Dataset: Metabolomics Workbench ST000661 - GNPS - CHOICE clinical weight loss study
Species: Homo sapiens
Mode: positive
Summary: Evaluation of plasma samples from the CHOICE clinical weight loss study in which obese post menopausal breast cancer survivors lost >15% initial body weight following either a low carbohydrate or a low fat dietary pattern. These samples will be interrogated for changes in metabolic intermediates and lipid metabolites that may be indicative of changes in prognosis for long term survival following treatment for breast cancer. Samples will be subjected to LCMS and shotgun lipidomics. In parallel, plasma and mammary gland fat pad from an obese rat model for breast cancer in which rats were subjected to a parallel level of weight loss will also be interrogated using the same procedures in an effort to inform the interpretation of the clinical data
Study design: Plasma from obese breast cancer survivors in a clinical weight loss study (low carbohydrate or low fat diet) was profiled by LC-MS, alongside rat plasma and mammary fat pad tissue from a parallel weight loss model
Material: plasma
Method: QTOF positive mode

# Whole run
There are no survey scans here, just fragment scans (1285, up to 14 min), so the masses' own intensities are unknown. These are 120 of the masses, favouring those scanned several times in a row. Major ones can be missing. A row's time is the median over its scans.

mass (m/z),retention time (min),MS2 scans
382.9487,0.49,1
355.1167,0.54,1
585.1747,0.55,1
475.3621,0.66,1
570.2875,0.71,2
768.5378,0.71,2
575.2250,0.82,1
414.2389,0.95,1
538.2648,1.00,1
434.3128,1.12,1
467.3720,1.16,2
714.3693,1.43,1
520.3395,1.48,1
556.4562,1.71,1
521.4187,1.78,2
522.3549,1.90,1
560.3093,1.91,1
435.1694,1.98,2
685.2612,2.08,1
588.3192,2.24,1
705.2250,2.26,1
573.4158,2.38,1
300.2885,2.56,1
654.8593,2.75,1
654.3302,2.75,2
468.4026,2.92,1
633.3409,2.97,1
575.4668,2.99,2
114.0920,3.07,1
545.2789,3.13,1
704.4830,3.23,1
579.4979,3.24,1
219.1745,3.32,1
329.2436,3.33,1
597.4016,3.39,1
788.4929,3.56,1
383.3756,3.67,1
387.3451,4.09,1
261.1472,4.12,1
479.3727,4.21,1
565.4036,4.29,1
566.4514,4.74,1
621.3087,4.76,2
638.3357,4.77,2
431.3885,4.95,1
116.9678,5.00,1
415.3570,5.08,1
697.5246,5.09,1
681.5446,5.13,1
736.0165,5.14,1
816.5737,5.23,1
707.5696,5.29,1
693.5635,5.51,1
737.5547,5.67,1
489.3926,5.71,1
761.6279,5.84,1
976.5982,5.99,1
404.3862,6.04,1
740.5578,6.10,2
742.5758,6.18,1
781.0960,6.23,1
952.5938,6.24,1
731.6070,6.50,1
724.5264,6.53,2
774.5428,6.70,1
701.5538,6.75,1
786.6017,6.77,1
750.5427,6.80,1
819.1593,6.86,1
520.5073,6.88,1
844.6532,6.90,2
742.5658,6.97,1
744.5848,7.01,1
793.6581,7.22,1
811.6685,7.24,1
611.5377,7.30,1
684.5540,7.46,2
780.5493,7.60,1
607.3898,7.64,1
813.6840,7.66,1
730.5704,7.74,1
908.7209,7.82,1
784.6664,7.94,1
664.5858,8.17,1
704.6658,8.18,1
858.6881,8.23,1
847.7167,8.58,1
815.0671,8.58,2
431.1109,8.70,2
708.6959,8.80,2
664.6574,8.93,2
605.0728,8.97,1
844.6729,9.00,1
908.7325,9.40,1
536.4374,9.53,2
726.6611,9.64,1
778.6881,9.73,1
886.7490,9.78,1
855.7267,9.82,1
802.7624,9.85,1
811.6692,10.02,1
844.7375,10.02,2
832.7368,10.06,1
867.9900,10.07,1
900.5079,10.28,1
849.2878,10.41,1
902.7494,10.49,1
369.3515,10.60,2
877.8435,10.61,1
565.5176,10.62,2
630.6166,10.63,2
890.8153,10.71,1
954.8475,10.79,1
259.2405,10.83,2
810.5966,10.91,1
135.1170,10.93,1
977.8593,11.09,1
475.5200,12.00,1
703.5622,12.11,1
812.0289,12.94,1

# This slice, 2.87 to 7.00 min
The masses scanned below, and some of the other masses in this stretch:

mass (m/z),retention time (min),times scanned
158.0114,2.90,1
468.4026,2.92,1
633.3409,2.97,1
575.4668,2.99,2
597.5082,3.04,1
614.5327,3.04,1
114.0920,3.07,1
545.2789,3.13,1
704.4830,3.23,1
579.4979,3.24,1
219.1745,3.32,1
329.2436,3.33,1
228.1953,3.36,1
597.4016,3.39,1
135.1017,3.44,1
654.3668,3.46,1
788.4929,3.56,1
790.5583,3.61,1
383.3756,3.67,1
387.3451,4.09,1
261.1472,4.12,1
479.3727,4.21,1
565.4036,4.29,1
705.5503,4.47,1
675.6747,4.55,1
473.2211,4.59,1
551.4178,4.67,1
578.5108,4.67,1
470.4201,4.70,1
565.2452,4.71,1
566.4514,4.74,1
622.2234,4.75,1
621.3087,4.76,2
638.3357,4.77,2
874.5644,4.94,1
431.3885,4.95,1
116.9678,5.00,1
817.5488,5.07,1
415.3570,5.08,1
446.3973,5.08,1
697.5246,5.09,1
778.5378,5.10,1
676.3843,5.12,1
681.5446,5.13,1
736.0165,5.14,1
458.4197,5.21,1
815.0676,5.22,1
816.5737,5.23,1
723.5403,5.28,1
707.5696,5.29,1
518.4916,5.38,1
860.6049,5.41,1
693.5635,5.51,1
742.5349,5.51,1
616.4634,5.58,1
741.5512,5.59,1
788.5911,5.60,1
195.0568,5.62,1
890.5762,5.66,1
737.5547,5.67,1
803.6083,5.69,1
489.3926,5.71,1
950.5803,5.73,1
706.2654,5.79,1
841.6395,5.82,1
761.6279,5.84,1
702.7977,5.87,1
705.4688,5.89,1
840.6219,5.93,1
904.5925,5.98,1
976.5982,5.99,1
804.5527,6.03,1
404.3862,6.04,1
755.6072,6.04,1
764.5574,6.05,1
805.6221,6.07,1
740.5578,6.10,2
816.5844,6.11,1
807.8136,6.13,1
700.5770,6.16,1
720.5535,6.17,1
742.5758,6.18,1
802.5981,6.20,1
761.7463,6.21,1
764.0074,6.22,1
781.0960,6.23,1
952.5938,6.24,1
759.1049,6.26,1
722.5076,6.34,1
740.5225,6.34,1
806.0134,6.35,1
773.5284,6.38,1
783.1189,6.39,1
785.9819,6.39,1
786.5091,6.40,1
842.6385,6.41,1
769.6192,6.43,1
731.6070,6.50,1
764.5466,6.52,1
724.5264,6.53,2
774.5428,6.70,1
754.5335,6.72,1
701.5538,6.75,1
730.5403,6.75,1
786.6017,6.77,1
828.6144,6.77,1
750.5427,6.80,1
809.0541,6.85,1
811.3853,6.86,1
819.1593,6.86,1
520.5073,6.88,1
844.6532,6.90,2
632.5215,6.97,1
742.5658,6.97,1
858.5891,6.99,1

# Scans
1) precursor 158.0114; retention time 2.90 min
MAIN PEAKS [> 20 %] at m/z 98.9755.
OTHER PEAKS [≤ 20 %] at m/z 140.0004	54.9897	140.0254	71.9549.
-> Probably not a sample metabolite as such: calcium adduct ion, CaC2H6N4O2+.

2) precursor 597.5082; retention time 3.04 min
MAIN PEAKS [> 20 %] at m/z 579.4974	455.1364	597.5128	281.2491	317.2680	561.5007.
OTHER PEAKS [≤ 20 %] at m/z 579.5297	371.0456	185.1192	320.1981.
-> Best ion formula, uncertain: C36H69O6+.

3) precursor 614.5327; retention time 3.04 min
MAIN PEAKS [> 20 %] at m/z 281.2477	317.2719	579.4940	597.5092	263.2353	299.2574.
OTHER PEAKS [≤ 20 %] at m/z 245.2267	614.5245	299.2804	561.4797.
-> Composition C36H72NO6+; not identified further.
Peaks:
597.5092 C36H69O6+ (loss of NH3)
317.2719 C21H35NO+•
299.2574 C18H35O3+
281.2477 C18H33O2+
245.2267 C18H29+

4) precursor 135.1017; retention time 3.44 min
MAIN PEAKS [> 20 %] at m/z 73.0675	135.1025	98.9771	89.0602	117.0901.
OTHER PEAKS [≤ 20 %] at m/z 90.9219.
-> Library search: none. No confident formula. Mass differences fit C2H6O to 89.0602. Fragments with one fitting formula: 89.0602 C4H9O2+. Possible markers: 89.0602 (polyethylene glycol unit).

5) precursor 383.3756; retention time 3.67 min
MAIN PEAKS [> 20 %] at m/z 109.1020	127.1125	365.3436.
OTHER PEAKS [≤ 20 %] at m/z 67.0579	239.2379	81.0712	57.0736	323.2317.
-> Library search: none. No confident formula. Fragments with one fitting formula: 127.1125 C8H15O+, 109.1020 C8H13+.

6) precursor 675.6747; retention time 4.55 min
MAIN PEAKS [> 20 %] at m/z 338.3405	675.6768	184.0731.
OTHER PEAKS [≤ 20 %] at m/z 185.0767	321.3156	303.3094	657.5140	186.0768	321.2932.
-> Probably FA 22:1 amide, C22H43NO, as [2M+H]+. Another ion of the same compound would help confirm this.
Peaks:
675.6768 C44H87N2O2+ (precursor)
338.3405 C22H44NO+
321.3156 C22H41O+

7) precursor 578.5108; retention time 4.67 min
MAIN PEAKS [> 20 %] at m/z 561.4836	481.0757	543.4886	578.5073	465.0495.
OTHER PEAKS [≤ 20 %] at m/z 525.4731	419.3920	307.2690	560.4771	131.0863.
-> Best ion formula, uncertain: C36H68NO4+. This scan alone may not settle the call.

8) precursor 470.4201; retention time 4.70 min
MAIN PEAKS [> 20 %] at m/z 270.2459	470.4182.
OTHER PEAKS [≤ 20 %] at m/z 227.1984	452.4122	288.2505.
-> Composition C28H56NO4+; not identified further. This scan alone may not settle the call. Some main peaks are unassigned, so the spectrum may be mixed.

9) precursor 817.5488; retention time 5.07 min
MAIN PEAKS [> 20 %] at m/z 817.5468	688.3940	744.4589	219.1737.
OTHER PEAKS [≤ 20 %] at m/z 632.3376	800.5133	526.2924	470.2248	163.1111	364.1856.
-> Best ion formula, uncertain: C46H78N2O8P+. Another ion of the same compound would help confirm this.
Peaks:
817.5468 C46H78N2O8P+ (precursor)
744.4589 C42H67NO8P+ (loss of C4H11N)
632.3376 C34H51NO8P+ (loss of C12H27N)
526.2924 C27H45NO7P+
219.1737 C15H23O+
163.1111 C11H15O+

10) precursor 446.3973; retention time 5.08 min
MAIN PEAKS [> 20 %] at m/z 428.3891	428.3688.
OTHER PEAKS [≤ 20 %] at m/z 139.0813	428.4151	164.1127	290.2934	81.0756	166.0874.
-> Best ion formula, uncertain: C29H52NO2+. This scan alone may not settle the call.
Peaks:
428.3891 C29H50NO+ (loss of H2O)

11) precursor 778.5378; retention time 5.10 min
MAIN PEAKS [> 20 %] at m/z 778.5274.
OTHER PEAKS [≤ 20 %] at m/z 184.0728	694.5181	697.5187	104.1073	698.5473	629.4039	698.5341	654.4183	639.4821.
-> phosphatidylcholine; PC 36:6; C44H76NO8P; [M+H]+. Only the total of carbons and double bonds is known.
Peaks:
697.5187 C40H74O7P+ (loss of C4H3NO)
694.5181 C40H73NO6P+ (loss of C4H4O2)
184.0728 C5H15NO4P+
104.1073 C5H14NO+

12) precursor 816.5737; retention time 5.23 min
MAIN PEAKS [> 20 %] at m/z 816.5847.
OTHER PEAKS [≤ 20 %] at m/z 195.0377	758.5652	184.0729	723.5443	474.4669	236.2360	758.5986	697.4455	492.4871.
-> Best ion formula, uncertain: C44H83NO10P+.

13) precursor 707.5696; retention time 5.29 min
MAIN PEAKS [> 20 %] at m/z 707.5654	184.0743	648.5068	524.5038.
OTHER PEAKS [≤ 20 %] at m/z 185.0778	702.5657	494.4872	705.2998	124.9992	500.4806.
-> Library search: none. Candidate ion formulas, none certain: C38H80N2O7P+, score 0.53. The first would be C38H79N2O7P as [M+H]+. Assuming C38H80N2O7P+: fragment formulas: 524.5038 C33H66NO3+, 184.0743 C5H15NO4P+.

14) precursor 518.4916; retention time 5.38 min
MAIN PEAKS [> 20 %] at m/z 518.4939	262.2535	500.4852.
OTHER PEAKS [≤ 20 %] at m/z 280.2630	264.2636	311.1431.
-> Likely formula C34H65NO3 ([M+H-H2O]+, ion C34H64NO2+). Likely class: Sphingolipids.
Peaks:
518.4939 C34H64NO2+ (precursor)
500.4852 C34H62NO+ (loss of H2O)
280.2630 C18H34NO+
262.2535 C18H32N+

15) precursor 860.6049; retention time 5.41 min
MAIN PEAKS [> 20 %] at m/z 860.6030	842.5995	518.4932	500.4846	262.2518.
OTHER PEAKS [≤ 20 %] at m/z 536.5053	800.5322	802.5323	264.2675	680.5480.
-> Tentative: Hex2Cer 18:2;O2/16:0 (C46H85NO13, [M+H]+). Class: dihexosylceramide.
Peaks:
860.6030 C46H86NO13+ (precursor)
842.5995 C46H84NO12+ (loss of H2O)
680.5480 C40H74NO7+ (loss of C6H12O6)
518.4932 C34H64NO2+
500.4846 C34H62NO+

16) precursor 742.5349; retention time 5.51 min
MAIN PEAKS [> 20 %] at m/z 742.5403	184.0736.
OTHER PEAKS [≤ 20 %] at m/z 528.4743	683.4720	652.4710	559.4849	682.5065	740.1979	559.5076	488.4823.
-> Best ion formula, uncertain: C41H77NO8P+.
Peaks:
742.5403 C41H77NO8P+ (precursor)
652.4710 C37H67NO6P+ (loss of C4H10O2)
559.5076 C37H67O3+ (loss of C4H10NO5P)
559.4849 C33H68O4P+ (loss of C8H9NO4)
488.4823 C33H62NO+
184.0736 C5H15NO4P+

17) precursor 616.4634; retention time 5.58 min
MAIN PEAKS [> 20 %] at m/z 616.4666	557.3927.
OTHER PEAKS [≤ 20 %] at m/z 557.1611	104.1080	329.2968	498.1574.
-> Probably LPC O-24:0, C32H68NO6P, as [M+Na]+.
Peaks:
616.4666 C32H68NNaO6P+ (precursor)
557.3927 C29H59NaO6P+ (loss of C3H9N)
104.1080 C5H14NO+

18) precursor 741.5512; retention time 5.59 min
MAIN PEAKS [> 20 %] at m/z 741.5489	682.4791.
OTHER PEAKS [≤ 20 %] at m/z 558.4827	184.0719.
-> Likely formula C39H79N2O7P ([M+Na]+, ion C39H79N2NaO7P+). Likely class: Sphingolipids.
Peaks:
741.5489 C39H79N2NaO7P+ (precursor)
682.4791 C36H70NNaO7P+ (loss of C3H9N)

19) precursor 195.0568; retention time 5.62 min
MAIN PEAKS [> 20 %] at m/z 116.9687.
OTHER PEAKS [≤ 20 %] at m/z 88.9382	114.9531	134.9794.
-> Reads as inorganic or metal-containing ion.

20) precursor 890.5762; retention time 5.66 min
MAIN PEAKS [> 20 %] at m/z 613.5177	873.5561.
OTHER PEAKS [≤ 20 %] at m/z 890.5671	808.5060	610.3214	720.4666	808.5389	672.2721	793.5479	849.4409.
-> Fragments are those of a phosphatidylinositol. Mass fits PI 37:4, C46H81O13P, as [M+NH4]+.
Peaks:
890.5671 C46H85NO13P+ (precursor)
720.4666 C33H71NO13P+ (loss of C13H14)
613.5177 C40H69O4+

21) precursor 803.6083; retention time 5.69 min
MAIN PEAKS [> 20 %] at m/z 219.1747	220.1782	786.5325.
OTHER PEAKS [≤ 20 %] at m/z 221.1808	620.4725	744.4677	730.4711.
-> A weak lead: SM 42:7;O2, C47H83N2O6P, [M+H]+. Another ion of the same compound would help confirm this.
Peaks:
219.1747 C15H23O+

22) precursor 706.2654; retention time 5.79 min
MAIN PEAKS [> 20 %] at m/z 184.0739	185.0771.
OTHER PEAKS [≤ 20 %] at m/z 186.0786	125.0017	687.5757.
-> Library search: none. No confident formula.

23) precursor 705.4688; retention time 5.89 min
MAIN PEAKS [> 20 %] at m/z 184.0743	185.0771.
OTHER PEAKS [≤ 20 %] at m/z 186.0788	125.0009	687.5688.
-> A weak lead: LPC 32:8, C40H66NO7P, [M+H]+. The selected precursor is its M+1 isotope peak.

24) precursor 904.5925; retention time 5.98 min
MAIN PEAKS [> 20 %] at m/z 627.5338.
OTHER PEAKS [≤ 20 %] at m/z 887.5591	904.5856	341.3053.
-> [M+NH4]+ of PI 38:4, C47H83O13P (rule-based lipid annotation). Sum composition; the individual chains are not resolved.
Peaks:
904.5856 C47H87NO13P+ (precursor)
627.5338 C41H71O4+
341.3053 C21H41O3+

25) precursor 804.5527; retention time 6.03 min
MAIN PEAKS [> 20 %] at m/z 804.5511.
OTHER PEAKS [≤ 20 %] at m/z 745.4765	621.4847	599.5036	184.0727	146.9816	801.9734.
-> Likely formula C44H80NO8P ([M+Na]+, ion C44H80NNaO8P+). Likely class: Glycerophospholipids.
Peaks:
804.5511 C44H80NNaO8P+ (precursor)
745.4765 C41H71NaO8P+ (loss of C3H9N)
146.9816 C2H5NaO4P+

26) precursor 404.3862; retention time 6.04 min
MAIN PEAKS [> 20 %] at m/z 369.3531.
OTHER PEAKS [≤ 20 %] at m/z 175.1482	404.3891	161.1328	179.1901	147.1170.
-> Composition C27H50NO+; not identified further. Likely class: Steroids and steroid derivatives.
Peaks:
404.3891 C27H50NO+ (precursor)
369.3531 C27H45+ (loss of H2O + NH3)
175.1482 C13H19+
161.1328 C12H17+

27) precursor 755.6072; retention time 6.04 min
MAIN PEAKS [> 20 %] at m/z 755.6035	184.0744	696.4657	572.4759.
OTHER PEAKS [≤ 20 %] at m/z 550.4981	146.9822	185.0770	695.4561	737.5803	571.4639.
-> Likely formula C43H83N2O6P ([M+H]+, ion C43H84N2O6P+).

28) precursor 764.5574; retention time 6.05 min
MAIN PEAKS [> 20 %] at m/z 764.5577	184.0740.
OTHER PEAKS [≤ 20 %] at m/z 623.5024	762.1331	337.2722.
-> Level 3: PC O-36:6 | C44H78NO7P | [M+H]+.
Peaks:
764.5577 C44H79NO7P+ (precursor)
184.0740 C5H15NO4P+

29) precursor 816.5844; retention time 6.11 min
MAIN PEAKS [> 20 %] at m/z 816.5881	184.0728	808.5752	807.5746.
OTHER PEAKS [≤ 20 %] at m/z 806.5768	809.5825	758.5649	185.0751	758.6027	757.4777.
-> ether phosphatidylcholine; PC O-40:8; C48H82NO7P; [M+H]+. Sum composition; the individual chains are not resolved.
Peaks:
816.5881 C48H83NO7P+ (precursor)
758.5649 C46H79O6P+•
184.0728 C5H15NO4P+

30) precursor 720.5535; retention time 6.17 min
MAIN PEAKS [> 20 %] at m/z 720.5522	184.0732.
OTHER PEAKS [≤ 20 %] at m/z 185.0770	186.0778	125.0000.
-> Lipid: PC 31:0 (C39H78NO8P, [M+H]+). Only the total of carbons and double bonds is known.
Peaks:
720.5522 C39H79NO8P+ (precursor)
184.0732 C5H15NO4P+
125.0000 C2H6O4P+

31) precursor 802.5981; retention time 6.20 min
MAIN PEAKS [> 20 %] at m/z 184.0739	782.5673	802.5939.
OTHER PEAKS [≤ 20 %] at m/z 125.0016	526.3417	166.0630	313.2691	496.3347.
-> Likely formula C44H84NO9P ([M+H]+, ion C44H85NO9P+).
Peaks:
802.5939 C44H85NO9P+ (precursor)
184.0739 C5H15NO4P+
166.0630 C5H13NO3P+

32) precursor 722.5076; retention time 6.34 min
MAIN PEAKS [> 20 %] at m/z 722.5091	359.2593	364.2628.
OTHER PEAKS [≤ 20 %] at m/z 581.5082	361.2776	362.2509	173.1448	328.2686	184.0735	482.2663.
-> Composition C41H73NO7P+; not identified further. Likely class: Glycerophospholipids.
Peaks:
722.5091 C41H73NO7P+ (precursor)
581.5082 C36H70O3P+ (loss of C5H3NO4)
482.2663 C25H41NO6P+
361.2776 C26H35N+•
359.2593 C23H35O3+
184.0735 C5H15NO4P+

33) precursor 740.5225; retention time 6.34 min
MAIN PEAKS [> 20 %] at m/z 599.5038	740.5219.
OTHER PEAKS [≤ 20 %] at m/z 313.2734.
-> Composition C41H75NO8P+; not identified further. Likely class: Glycerophospholipids.
Peaks:
740.5219 C41H75NO8P+ (precursor)
599.5038 C39H67O4+ (loss of C2H8NO4P)
313.2734 C19H37O3+

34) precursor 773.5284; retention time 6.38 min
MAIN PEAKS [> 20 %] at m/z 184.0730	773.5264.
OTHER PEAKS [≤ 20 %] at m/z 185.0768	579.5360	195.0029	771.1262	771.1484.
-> Best ion formula, uncertain: C45H75NO7P+. The selected precursor is its M+1 isotope peak.

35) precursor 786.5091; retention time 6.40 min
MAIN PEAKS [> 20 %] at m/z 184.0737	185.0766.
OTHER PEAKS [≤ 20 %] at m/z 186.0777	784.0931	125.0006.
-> Precursor ion composition C45H73NO8P+; no structure assigned.
Peaks:
184.0737 C5H15NO4P+

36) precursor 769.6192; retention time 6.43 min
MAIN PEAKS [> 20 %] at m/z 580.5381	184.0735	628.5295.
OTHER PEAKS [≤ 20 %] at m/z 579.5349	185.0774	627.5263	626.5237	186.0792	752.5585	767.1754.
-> The ion is best explained as C44H86N2O6P+.
Peaks:
184.0735 C5H15NO4P+

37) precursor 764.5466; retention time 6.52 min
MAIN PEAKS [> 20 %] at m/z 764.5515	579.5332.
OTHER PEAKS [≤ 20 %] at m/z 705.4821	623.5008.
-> phosphatidylserine; PS 34:0; C40H78NO10P; [M+H]+. Only the total of carbons and double bonds is known.
Peaks:
764.5515 C40H79NO10P+ (precursor)
623.5008 C34H72O7P+ (loss of C6H7NO3)
579.5332 C37H71O4+ (loss of C3H8NO6P)

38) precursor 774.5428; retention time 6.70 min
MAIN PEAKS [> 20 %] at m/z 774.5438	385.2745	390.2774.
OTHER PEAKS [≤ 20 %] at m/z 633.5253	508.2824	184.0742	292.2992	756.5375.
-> Composition C45H77NO7P+; not identified further. Likely class: Glycerophospholipids.
Peaks:
774.5438 C45H77NO7P+ (precursor)
633.5253 C43H69O3+ (loss of C2H8NO4P)
508.2824 C27H43NO6P+
390.2774 C20H41NO4P+
385.2745 C25H37O3+
292.2992 C20H38N+
184.0742 C5H15NO4P+

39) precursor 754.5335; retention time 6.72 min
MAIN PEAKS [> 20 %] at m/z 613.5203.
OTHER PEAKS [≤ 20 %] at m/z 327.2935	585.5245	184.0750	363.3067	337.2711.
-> Fragments are those of a phosphatidylethanolamine. Mass fits PE 37:4, C42H76NO8P, as [M+H]+. Sum composition; the individual chains are not resolved.
Peaks:
613.5203 C40H69O4+ (loss of C2H8NO4P)
585.5245 C39H69O3+ (loss of C3H8NO5P)
363.3067 C27H39+
327.2935 C23H37N+•

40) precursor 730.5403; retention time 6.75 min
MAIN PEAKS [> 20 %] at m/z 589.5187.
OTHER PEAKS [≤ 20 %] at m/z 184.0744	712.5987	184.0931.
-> Composition C40H77NO8P+; not identified further. Likely class: Glycerophospholipids.
Peaks:
589.5187 C38H69O4+ (loss of C2H8NO4P)
184.0744 C5H15NO4P+

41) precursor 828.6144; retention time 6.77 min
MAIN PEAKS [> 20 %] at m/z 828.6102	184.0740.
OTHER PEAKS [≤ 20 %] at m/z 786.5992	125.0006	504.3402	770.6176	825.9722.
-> Likely formula C46H86NO9P ([M+H]+, ion C46H87NO9P+).
Peaks:
828.6102 C46H87NO9P+ (precursor)
786.5992 C44H85NO8P+ (loss of C2H2O)
184.0740 C5H15NO4P+
125.0006 C2H6O4P+

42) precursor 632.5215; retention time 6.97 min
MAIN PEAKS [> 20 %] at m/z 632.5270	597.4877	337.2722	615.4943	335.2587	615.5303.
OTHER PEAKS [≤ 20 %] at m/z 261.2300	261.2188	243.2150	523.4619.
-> Composition C39H70NO5+; not identified further. This scan alone may not settle the call.

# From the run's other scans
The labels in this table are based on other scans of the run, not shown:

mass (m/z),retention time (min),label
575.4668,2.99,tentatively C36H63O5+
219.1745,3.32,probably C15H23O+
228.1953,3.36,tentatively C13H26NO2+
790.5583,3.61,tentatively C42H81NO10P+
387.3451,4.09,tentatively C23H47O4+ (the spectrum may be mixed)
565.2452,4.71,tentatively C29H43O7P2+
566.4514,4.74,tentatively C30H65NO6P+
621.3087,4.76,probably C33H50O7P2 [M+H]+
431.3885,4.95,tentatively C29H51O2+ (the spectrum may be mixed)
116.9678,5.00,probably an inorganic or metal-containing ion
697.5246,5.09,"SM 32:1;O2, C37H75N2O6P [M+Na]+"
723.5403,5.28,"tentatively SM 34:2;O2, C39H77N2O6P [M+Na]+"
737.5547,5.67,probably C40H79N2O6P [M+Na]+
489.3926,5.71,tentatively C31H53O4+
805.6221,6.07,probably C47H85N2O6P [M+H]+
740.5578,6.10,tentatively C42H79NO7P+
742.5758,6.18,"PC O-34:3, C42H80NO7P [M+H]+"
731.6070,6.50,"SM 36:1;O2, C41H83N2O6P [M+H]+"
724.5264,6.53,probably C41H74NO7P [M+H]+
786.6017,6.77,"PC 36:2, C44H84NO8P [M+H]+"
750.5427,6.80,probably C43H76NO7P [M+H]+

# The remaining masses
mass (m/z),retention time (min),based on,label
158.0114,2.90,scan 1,probably a calcium adduct ion
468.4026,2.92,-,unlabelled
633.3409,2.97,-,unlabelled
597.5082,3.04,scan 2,tentatively C36H69O6+
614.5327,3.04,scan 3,C36H72NO6+
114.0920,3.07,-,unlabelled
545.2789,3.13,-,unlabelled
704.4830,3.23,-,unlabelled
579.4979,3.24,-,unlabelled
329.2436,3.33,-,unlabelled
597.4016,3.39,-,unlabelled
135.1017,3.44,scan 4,unlabelled
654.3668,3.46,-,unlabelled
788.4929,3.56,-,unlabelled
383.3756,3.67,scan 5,unlabelled
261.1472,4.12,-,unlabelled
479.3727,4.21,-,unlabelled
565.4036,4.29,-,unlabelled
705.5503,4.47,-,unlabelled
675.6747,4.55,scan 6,"likely FA 22:1 amide, C22H43NO [2M+H]+, usually a lab contaminant"
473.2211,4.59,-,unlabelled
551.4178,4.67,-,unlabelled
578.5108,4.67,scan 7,tentatively C36H68NO4+
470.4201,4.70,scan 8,probably C28H56NO4+ (the spectrum may be mixed)
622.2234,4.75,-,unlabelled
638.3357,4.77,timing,probably [M+NH4]+ of the molecule that gives 621.3087 (C33H50O7P2)
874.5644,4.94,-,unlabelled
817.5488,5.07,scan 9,tentatively C46H78N2O8P+
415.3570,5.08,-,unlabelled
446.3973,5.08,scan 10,tentatively C29H52NO2+
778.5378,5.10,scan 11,"PC 36:6, C44H76NO8P [M+H]+"
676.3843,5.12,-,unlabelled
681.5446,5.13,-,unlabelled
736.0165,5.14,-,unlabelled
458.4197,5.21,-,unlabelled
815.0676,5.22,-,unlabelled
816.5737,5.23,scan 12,tentatively C44H83NO10P+
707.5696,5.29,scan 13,unlabelled
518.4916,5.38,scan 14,probably C34H65NO3 [M+H-H2O]+
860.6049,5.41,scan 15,"tentatively Hex2Cer 18:2;O2/16:0 or an isomer, C46H85NO13 [M+H]+"
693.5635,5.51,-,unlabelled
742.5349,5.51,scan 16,tentatively C41H77NO8P+
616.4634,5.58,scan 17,"likely LPC O-24:0, C32H68NO6P [M+Na]+"
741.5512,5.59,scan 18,probably C39H79N2O7P [M+Na]+
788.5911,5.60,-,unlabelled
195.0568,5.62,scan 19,probably an inorganic or metal-containing ion
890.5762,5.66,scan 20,"PI 37:4, C46H81O13P [M+NH4]+"
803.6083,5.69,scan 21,"tentatively SM 42:7;O2, C47H83N2O6P [M+H]+"
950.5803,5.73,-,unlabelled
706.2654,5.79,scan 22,unlabelled
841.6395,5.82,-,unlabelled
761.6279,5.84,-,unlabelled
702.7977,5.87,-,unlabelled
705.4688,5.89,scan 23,perhaps an isotope peak of C40H67NO7P+
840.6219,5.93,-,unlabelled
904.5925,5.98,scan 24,"PI 38:4, C47H83O13P [M+NH4]+"
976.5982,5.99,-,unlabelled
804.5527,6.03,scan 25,probably C44H80NO8P [M+Na]+
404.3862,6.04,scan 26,C27H50NO+
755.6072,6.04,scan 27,probably C43H83N2O6P [M+H]+
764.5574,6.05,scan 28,"PC O-36:6, C44H78NO7P [M+H]+"
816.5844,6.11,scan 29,"PC O-40:8, C48H82NO7P [M+H]+"
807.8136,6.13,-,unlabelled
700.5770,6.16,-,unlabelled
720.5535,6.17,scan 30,"PC 31:0, C39H78NO8P [M+H]+"
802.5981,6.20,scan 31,probably C44H84NO9P [M+H]+
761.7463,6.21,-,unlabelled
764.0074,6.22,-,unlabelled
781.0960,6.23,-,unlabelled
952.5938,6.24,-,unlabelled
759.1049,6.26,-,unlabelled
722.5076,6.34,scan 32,C41H73NO7P+
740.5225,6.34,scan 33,C41H75NO8P+
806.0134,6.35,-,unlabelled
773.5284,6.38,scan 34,perhaps an isotope peak of C45H75NO7P+
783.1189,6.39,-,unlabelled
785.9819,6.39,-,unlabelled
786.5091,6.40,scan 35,C45H73NO8P+
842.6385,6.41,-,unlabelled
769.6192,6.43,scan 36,C44H86N2O6P+
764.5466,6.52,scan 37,"PS 34:0, C40H78NO10P [M+H]+"
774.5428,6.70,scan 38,C45H77NO7P+
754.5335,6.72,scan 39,"PE 37:4, C42H76NO8P [M+H]+"
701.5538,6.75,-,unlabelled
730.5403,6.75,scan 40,C40H77NO8P+
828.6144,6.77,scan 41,probably C46H86NO9P [M+H]+
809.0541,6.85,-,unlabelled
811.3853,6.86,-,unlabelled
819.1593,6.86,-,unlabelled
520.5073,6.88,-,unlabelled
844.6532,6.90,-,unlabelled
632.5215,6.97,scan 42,probably C39H70NO5+
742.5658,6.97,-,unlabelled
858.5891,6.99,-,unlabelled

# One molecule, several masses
- At 4.76 min, 2 masses probably come from one molecule, C33H50O7P2: 621.3087 [M+H]+ and 638.3357 [M+NH4]+.